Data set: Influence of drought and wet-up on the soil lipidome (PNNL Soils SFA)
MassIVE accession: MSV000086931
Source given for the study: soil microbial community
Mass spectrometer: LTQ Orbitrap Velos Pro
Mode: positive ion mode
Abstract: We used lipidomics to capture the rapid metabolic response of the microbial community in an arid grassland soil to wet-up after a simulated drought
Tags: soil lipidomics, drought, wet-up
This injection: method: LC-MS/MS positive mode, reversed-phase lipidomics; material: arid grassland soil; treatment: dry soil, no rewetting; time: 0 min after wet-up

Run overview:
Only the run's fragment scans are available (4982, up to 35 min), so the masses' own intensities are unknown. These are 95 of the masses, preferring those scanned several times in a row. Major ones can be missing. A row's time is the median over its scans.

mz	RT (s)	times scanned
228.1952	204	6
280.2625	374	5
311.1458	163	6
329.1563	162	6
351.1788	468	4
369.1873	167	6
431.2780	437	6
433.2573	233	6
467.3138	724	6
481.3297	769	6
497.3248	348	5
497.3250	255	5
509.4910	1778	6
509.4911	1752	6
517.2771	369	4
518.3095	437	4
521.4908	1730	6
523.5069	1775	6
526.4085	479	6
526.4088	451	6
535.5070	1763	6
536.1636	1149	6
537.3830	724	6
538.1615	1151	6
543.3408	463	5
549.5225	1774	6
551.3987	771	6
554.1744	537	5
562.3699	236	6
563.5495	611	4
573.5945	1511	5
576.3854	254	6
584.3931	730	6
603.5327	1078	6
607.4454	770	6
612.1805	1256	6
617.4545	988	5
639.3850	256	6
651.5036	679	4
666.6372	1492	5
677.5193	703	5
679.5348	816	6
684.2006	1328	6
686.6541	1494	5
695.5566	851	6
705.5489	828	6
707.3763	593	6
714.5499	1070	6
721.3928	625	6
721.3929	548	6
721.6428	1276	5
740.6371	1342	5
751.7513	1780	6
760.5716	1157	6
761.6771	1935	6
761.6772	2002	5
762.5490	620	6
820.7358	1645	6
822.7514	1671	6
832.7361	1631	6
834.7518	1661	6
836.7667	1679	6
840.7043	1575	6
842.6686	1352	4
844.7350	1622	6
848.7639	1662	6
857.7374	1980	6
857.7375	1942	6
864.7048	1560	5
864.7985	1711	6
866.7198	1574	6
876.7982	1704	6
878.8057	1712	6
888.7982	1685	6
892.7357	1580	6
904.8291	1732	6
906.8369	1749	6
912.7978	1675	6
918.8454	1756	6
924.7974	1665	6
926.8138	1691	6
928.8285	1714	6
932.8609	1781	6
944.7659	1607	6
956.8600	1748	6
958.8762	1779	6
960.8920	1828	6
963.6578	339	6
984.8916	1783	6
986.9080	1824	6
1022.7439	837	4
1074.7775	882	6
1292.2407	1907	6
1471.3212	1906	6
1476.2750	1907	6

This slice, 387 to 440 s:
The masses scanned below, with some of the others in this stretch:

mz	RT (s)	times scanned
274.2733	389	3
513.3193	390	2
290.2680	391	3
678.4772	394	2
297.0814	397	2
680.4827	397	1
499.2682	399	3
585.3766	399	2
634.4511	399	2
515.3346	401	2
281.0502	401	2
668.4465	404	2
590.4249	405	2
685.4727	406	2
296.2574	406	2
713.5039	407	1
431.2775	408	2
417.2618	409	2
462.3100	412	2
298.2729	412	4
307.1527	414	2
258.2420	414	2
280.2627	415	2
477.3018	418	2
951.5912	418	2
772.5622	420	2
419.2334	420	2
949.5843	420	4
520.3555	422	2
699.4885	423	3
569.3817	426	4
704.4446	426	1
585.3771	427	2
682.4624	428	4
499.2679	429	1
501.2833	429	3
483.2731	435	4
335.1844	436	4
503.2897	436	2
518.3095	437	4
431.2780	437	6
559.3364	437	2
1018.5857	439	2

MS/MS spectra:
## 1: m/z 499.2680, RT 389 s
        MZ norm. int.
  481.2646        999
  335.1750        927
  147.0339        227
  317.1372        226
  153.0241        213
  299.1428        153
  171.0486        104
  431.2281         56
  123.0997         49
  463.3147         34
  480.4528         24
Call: Ion formula C29H39O7+; adduct and structure open. A better scan would help confirm this. Much of the strong signal is not assigned to this ion.

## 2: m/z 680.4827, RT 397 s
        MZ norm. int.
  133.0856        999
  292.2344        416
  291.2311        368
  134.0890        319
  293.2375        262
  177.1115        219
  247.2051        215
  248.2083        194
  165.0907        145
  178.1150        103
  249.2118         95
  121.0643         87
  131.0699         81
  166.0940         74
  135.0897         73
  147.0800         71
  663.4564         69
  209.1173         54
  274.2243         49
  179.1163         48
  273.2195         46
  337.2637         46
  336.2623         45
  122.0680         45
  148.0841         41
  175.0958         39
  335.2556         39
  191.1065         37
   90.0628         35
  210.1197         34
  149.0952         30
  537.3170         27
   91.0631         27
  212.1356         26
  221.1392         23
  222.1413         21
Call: Tentatively CCCCCCCCCc1ccc(OCCOCCOCCOCCOCCOCCOCCOCCOCCOCCO)cc1 or a related isomer (C35H64O11, [M+NH4]+). What was isolated is the M+2 isotope of that ion.

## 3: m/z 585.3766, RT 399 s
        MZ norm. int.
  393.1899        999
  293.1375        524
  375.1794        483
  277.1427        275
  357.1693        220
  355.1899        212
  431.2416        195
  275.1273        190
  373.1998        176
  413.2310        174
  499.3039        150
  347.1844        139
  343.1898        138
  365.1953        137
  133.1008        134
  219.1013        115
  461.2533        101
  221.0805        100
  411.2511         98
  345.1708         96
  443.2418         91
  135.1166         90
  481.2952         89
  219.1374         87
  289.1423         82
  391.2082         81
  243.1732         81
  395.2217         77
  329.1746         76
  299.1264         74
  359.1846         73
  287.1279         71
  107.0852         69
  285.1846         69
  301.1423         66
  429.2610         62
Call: Ion C35H53O7+, likely [M+H]+ of C35H52O7; structure open.
Peak assignments:
m/z 499.3039 C30H43O6+ (loss of C5H10O)
m/z 481.2952 C30H41O5+
m/z 461.2533 C26H37O7+
m/z 443.2418 C26H35O6+
m/z 431.2416 C25H35O6+
m/z 429.2610 C26H37O5+
m/z 413.2310 C25H33O5+
m/z 411.2511 C26H35O4+
m/z 395.2217 C25H31O4+
m/z 393.1899 C21H29O7+
m/z 375.1794 C21H27O6+
m/z 373.1998 C22H29O5+
m/z 365.1953 C20H29O6+
m/z 359.1846 C21H27O5+
m/z 357.1693 C21H25O5+
m/z 355.1899 C22H27O4+
m/z 347.1844 C20H27O5+
m/z 343.1898 C21H27O4+
m/z 329.1746 C20H25O4+
m/z 301.1423 C18H21O4+
m/z 299.1264 C18H19O4+
m/z 293.1375 C16H21O5+
m/z 289.1423 C17H21O4+
m/z 287.1279 C17H19O4+
m/z 285.1846 C19H25O2+
m/z 277.1427 C16H21O4+
m/z 275.1273 C16H19O4+
m/z 243.1732 C17H23O+
m/z 221.0805 C12H13O4+
m/z 219.1374 C14H19O2+
m/z 219.1013 C13H15O3+
m/z 135.1166 C10H15+
m/z 133.1008 C10H13+
m/z 107.0852 C8H11+

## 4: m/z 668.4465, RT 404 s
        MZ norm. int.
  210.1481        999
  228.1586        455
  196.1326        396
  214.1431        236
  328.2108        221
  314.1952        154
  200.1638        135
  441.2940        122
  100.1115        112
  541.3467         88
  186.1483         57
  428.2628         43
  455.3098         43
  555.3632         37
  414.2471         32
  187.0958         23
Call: Ion formula C35H62N3O9+; adduct and structure open.
Peak assignments:
m/z 541.3467 C28H49N2O8+
m/z 455.3098 C24H43N2O6+
m/z 441.2940 C23H41N2O6+
m/z 428.2628 C22H38NO7+
m/z 328.2108 C17H30NO5+
m/z 314.1952 C16H28NO5+
m/z 228.1586 C12H22NO3+
m/z 214.1431 C11H20NO3+
m/z 210.1481 C12H20NO2+
m/z 200.1638 C11H22NO2+
m/z 196.1326 C11H18NO2+
m/z 186.1483 C10H20NO2+
m/z 100.1115 C6H14N+

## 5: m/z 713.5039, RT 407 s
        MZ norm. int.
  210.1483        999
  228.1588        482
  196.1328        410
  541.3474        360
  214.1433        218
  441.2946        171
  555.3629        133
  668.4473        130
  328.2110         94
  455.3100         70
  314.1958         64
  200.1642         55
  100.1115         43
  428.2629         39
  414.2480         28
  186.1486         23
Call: Losses from the precursor: C2H7N to 668.4473. Tentative formulas, best first: C37H69N4O9+, score 0.35.

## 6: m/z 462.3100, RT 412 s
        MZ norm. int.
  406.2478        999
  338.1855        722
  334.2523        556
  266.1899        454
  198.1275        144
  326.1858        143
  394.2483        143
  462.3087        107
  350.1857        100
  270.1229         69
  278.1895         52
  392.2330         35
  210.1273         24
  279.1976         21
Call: C29H39N3O2, [M+H]+: echinulin or an isomer (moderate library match). C=CC(C)(C)c1[nH]c2c(CC=C(C)C)cc(CC=C(C)C)cc2c1CC1NC(=O)C(C)NC1=O.
Peak assignments:
m/z 462.3087 C29H40N3O2+ (precursor)
m/z 406.2478 C25H32N3O2+ (loss of C4H8)
m/z 394.2483 C24H32N3O2+ (loss of C5H8)
m/z 392.2330 C24H30N3O2+ (loss of C5H10)
m/z 350.1857 C21H24N3O2+
m/z 338.1855 C20H24N3O2+
m/z 334.2523 C24H32N+
m/z 326.1858 C19H24N3O2+
m/z 278.1895 C20H24N+
m/z 270.1229 C15H16N3O2+
m/z 266.1899 C19H24N+
m/z 210.1273 C15H16N+
m/z 198.1275 C14H16N+

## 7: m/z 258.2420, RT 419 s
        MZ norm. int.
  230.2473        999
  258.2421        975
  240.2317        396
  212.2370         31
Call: Ion C15H32NO2+, likely [M+H]+ of C15H31NO2; structure open.
Peak assignments:
m/z 258.2421 C15H32NO2+ (precursor)
m/z 240.2317 C15H30NO+ (loss of H2O)
m/z 230.2473 C14H32NO+ (loss of CO)

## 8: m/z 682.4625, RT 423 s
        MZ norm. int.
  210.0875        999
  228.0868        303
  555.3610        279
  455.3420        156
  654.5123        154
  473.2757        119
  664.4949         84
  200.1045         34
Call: Tentatively Enniatin A, CCC(C)C1C(=O)OC(C(C)C)C(=O)N(C)C(C(C)CC)C(=O)OC(C(C)C)C(=O)N(C)C(C(C)CC)C(=O)OC(C(C)C)C(=O)N1C or a related isomer (C36H63N3O9, [M+H]+). A better scan would help confirm this.
Peak assignments:
m/z 555.3610 C29H51N2O8+
m/z 228.0868 C10H14NO5+
m/z 210.0875 C9H12N3O3+

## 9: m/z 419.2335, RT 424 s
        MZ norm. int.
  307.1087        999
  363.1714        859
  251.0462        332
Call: Tentatively CC(C)(C)c1ccc(OP(=O)(O)Oc2ccccc2C(C)(C)C)c(C(C)(C)C)c1 or a related isomer (C24H35O4P, [M+H]+).
Possible structures for C24H35O4P [M+H]+ (probability):
CC(C)(C)c1ccc(OP(=O)(O)Oc2ccccc2C(C)(C)C)c(C(C)(C)C)c1, p=22%
CC(C)(C)c1ccc(OP(=O)(O)Oc2ccc(C(C)(C)C)cc2C(C)(C)C)cc1 (in silico), p=5%
not listed, p=73%
Peak assignments:
m/z 363.1714 C20H28O4P+ (loss of C4H8)
m/z 307.1087 C16H20O4P+
m/z 251.0462 C12H12O4P+

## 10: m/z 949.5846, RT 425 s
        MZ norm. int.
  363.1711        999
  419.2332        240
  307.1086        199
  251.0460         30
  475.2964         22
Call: Best ion formula, uncertain: C56H87O8P2+.
Peak assignments:
m/z 419.2332 C24H36O4P+
m/z 363.1711 C20H28O4P+
m/z 307.1086 C16H20O4P+

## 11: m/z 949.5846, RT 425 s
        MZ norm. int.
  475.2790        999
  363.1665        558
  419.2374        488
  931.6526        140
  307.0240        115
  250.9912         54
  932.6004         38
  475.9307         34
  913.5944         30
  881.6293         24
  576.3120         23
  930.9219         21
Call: Best ion formula, uncertain: C56H87O8P2+. This ion alone may not settle the call.

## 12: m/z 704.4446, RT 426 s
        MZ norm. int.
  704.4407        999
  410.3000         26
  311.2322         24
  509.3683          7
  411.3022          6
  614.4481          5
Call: Elutes with scan 8, and together they fit one molecule, C36H63N3O9, as [M+H]+ there and [M+Na]+ here. Tentatively Enniatin A, CCC(C)C1C(=O)OC(C(C)C)C(=O)N(C)C(C(C)CC)C(=O)OC(C(C)C)C(=O)N(C)C(C(C)CC)C(=O)OC(C(C)C)C(=O)N1C or a related isomer (C36H63N3O9, [M+Na]+). This ion alone may not settle the call.
Peak assignments:
m/z 704.4407 C36H63N3NaO9+ (precursor)
m/z 614.4481 C34H61N3NaO5+ (loss of C2H2O4)
m/z 311.2322 C17H31N2O3+

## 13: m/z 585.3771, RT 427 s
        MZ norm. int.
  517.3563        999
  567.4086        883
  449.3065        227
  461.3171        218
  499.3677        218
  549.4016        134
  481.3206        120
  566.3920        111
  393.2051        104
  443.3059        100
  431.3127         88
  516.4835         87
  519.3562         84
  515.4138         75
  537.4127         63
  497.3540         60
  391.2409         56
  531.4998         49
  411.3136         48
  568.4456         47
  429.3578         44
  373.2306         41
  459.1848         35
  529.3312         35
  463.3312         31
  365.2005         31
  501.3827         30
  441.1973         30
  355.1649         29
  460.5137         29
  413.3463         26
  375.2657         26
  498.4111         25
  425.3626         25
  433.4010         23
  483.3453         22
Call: Ion formula C35H53O7+; adduct and structure open. A better scan would help confirm this.

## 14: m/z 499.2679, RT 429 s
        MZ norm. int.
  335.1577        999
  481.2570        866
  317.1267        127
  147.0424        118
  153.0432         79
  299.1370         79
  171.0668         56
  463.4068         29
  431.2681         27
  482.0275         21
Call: Losses from the precursor: H2O to 481.2570.

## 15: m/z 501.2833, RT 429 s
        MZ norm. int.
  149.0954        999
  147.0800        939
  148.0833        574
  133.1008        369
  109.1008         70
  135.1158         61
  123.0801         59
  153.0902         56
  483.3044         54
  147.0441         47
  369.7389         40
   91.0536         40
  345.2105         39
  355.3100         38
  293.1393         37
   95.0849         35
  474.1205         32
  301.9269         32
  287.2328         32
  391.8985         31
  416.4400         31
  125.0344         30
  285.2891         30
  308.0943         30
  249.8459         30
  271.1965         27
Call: Ion C29H41O7+, likely [M+H]+ of C29H40O7; structure open.
Peak assignments:
m/z 153.0902 C9H13O2+
m/z 149.0954 C10H13O+
m/z 147.0800 C10H11O+
m/z 147.0441 C9H7O2+
m/z 135.1158 C10H15+
m/z 133.1008 C10H13+
m/z 123.0801 C8H11O+
m/z 109.1008 C8H13+

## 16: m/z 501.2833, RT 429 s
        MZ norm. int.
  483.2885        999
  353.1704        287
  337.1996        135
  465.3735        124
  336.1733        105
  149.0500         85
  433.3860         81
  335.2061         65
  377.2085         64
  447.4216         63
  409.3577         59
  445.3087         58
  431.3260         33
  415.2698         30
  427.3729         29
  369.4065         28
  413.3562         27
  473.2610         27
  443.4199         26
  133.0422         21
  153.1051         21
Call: Best ion formula, uncertain: C29H41O7+. A better scan would help confirm this. Much of the strong signal is not assigned to this ion.

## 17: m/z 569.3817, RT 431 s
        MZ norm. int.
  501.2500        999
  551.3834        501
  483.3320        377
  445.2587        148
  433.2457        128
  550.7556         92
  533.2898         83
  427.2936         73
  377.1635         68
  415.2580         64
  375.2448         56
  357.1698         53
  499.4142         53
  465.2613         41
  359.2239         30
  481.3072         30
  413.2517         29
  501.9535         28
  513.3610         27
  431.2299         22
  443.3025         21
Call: Ion formula C35H53O6+; adduct and structure open. A better scan would help confirm this. Much of the strong signal is not assigned to this ion.

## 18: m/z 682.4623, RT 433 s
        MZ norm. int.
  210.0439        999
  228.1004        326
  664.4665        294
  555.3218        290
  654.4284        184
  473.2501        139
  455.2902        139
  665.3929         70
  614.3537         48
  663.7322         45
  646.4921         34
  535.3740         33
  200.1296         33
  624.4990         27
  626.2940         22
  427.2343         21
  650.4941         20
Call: Best ion formula, uncertain: C34H69NO10P+.
Peak assignments:
m/z 473.2501 C20H42O10P+
m/z 228.1004 C14H14NO2+
m/z 210.0439 C10H11O3P+•

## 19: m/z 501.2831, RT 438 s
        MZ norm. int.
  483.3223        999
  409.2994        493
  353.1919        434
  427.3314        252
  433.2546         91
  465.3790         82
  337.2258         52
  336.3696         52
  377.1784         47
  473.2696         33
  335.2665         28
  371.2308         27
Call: Best ion formula, uncertain: C29H41O7+. A better scan would help confirm this. Much of the strong signal is not assigned to this ion.

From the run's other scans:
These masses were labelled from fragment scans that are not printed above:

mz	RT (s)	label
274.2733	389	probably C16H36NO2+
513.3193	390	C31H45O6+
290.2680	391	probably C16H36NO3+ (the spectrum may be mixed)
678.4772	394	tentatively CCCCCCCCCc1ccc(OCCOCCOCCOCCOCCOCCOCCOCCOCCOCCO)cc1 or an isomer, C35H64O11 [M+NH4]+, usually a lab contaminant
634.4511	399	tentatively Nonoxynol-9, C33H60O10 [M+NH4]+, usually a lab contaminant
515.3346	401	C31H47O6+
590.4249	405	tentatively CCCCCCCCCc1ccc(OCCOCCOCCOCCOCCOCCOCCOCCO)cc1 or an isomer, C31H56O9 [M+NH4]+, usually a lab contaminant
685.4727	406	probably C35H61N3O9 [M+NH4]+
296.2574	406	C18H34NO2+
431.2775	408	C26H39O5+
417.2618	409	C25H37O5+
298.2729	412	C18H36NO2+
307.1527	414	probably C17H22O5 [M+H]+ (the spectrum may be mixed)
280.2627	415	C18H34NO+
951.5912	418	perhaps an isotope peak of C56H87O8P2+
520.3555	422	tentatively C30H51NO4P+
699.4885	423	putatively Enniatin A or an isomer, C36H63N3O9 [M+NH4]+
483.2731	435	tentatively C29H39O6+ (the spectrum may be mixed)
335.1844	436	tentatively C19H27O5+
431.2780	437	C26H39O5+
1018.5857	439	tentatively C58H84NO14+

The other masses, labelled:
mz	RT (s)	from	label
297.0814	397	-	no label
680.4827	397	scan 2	perhaps an isotope peak of C35H68NO11+
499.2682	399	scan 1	probably C29H39O7+ (the spectrum may be mixed)
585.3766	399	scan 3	probably C35H52O7 [M+H]+
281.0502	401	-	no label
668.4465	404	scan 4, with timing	probably [M+H]+ of the molecule that gives 685.4727 (C35H61N3O9)
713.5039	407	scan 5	no label
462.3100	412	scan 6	tentatively echinulin or an isomer, C29H39N3O2 [M+H]+
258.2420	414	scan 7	probably C15H31NO2 [M+H]+
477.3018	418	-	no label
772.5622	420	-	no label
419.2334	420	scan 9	tentatively CC(C)(C)c1ccc(OP(=O)(O)Oc2ccccc2C(C)(C)C)c(C(C)(C)C)c1 or an isomer, C24H35O4P [M+H]+, usually a lab contaminant
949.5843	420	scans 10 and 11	tentatively C56H87O8P2+
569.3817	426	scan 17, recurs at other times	probably C35H53O6+ (the spectrum may be mixed) (perhaps background, or a peak's tail)
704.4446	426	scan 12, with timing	probably [M+Na]+ of the molecule that gives 699.4885 (putatively Enniatin A or an isomer)
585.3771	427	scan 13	probably C35H53O7+
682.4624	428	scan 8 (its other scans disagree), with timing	probably [M+H]+ of the molecule that gives 699.4885 (putatively Enniatin A or an isomer)
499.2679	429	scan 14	no label
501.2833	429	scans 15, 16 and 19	probably C29H40O7 [M+H]+
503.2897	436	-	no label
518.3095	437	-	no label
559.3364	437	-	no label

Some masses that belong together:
- At 406 s, 2 masses probably come from one molecule, C35H61N3O9: 685.4727 [M+NH4]+ and 668.4465 [M+H]+.
- At 423 s, 3 masses probably come from one molecule, putatively Enniatin A or an isomer (C36H63N3O9): 699.4885 [M+NH4]+, 682.4624 [M+H]+ and 704.4446 [M+Na]+.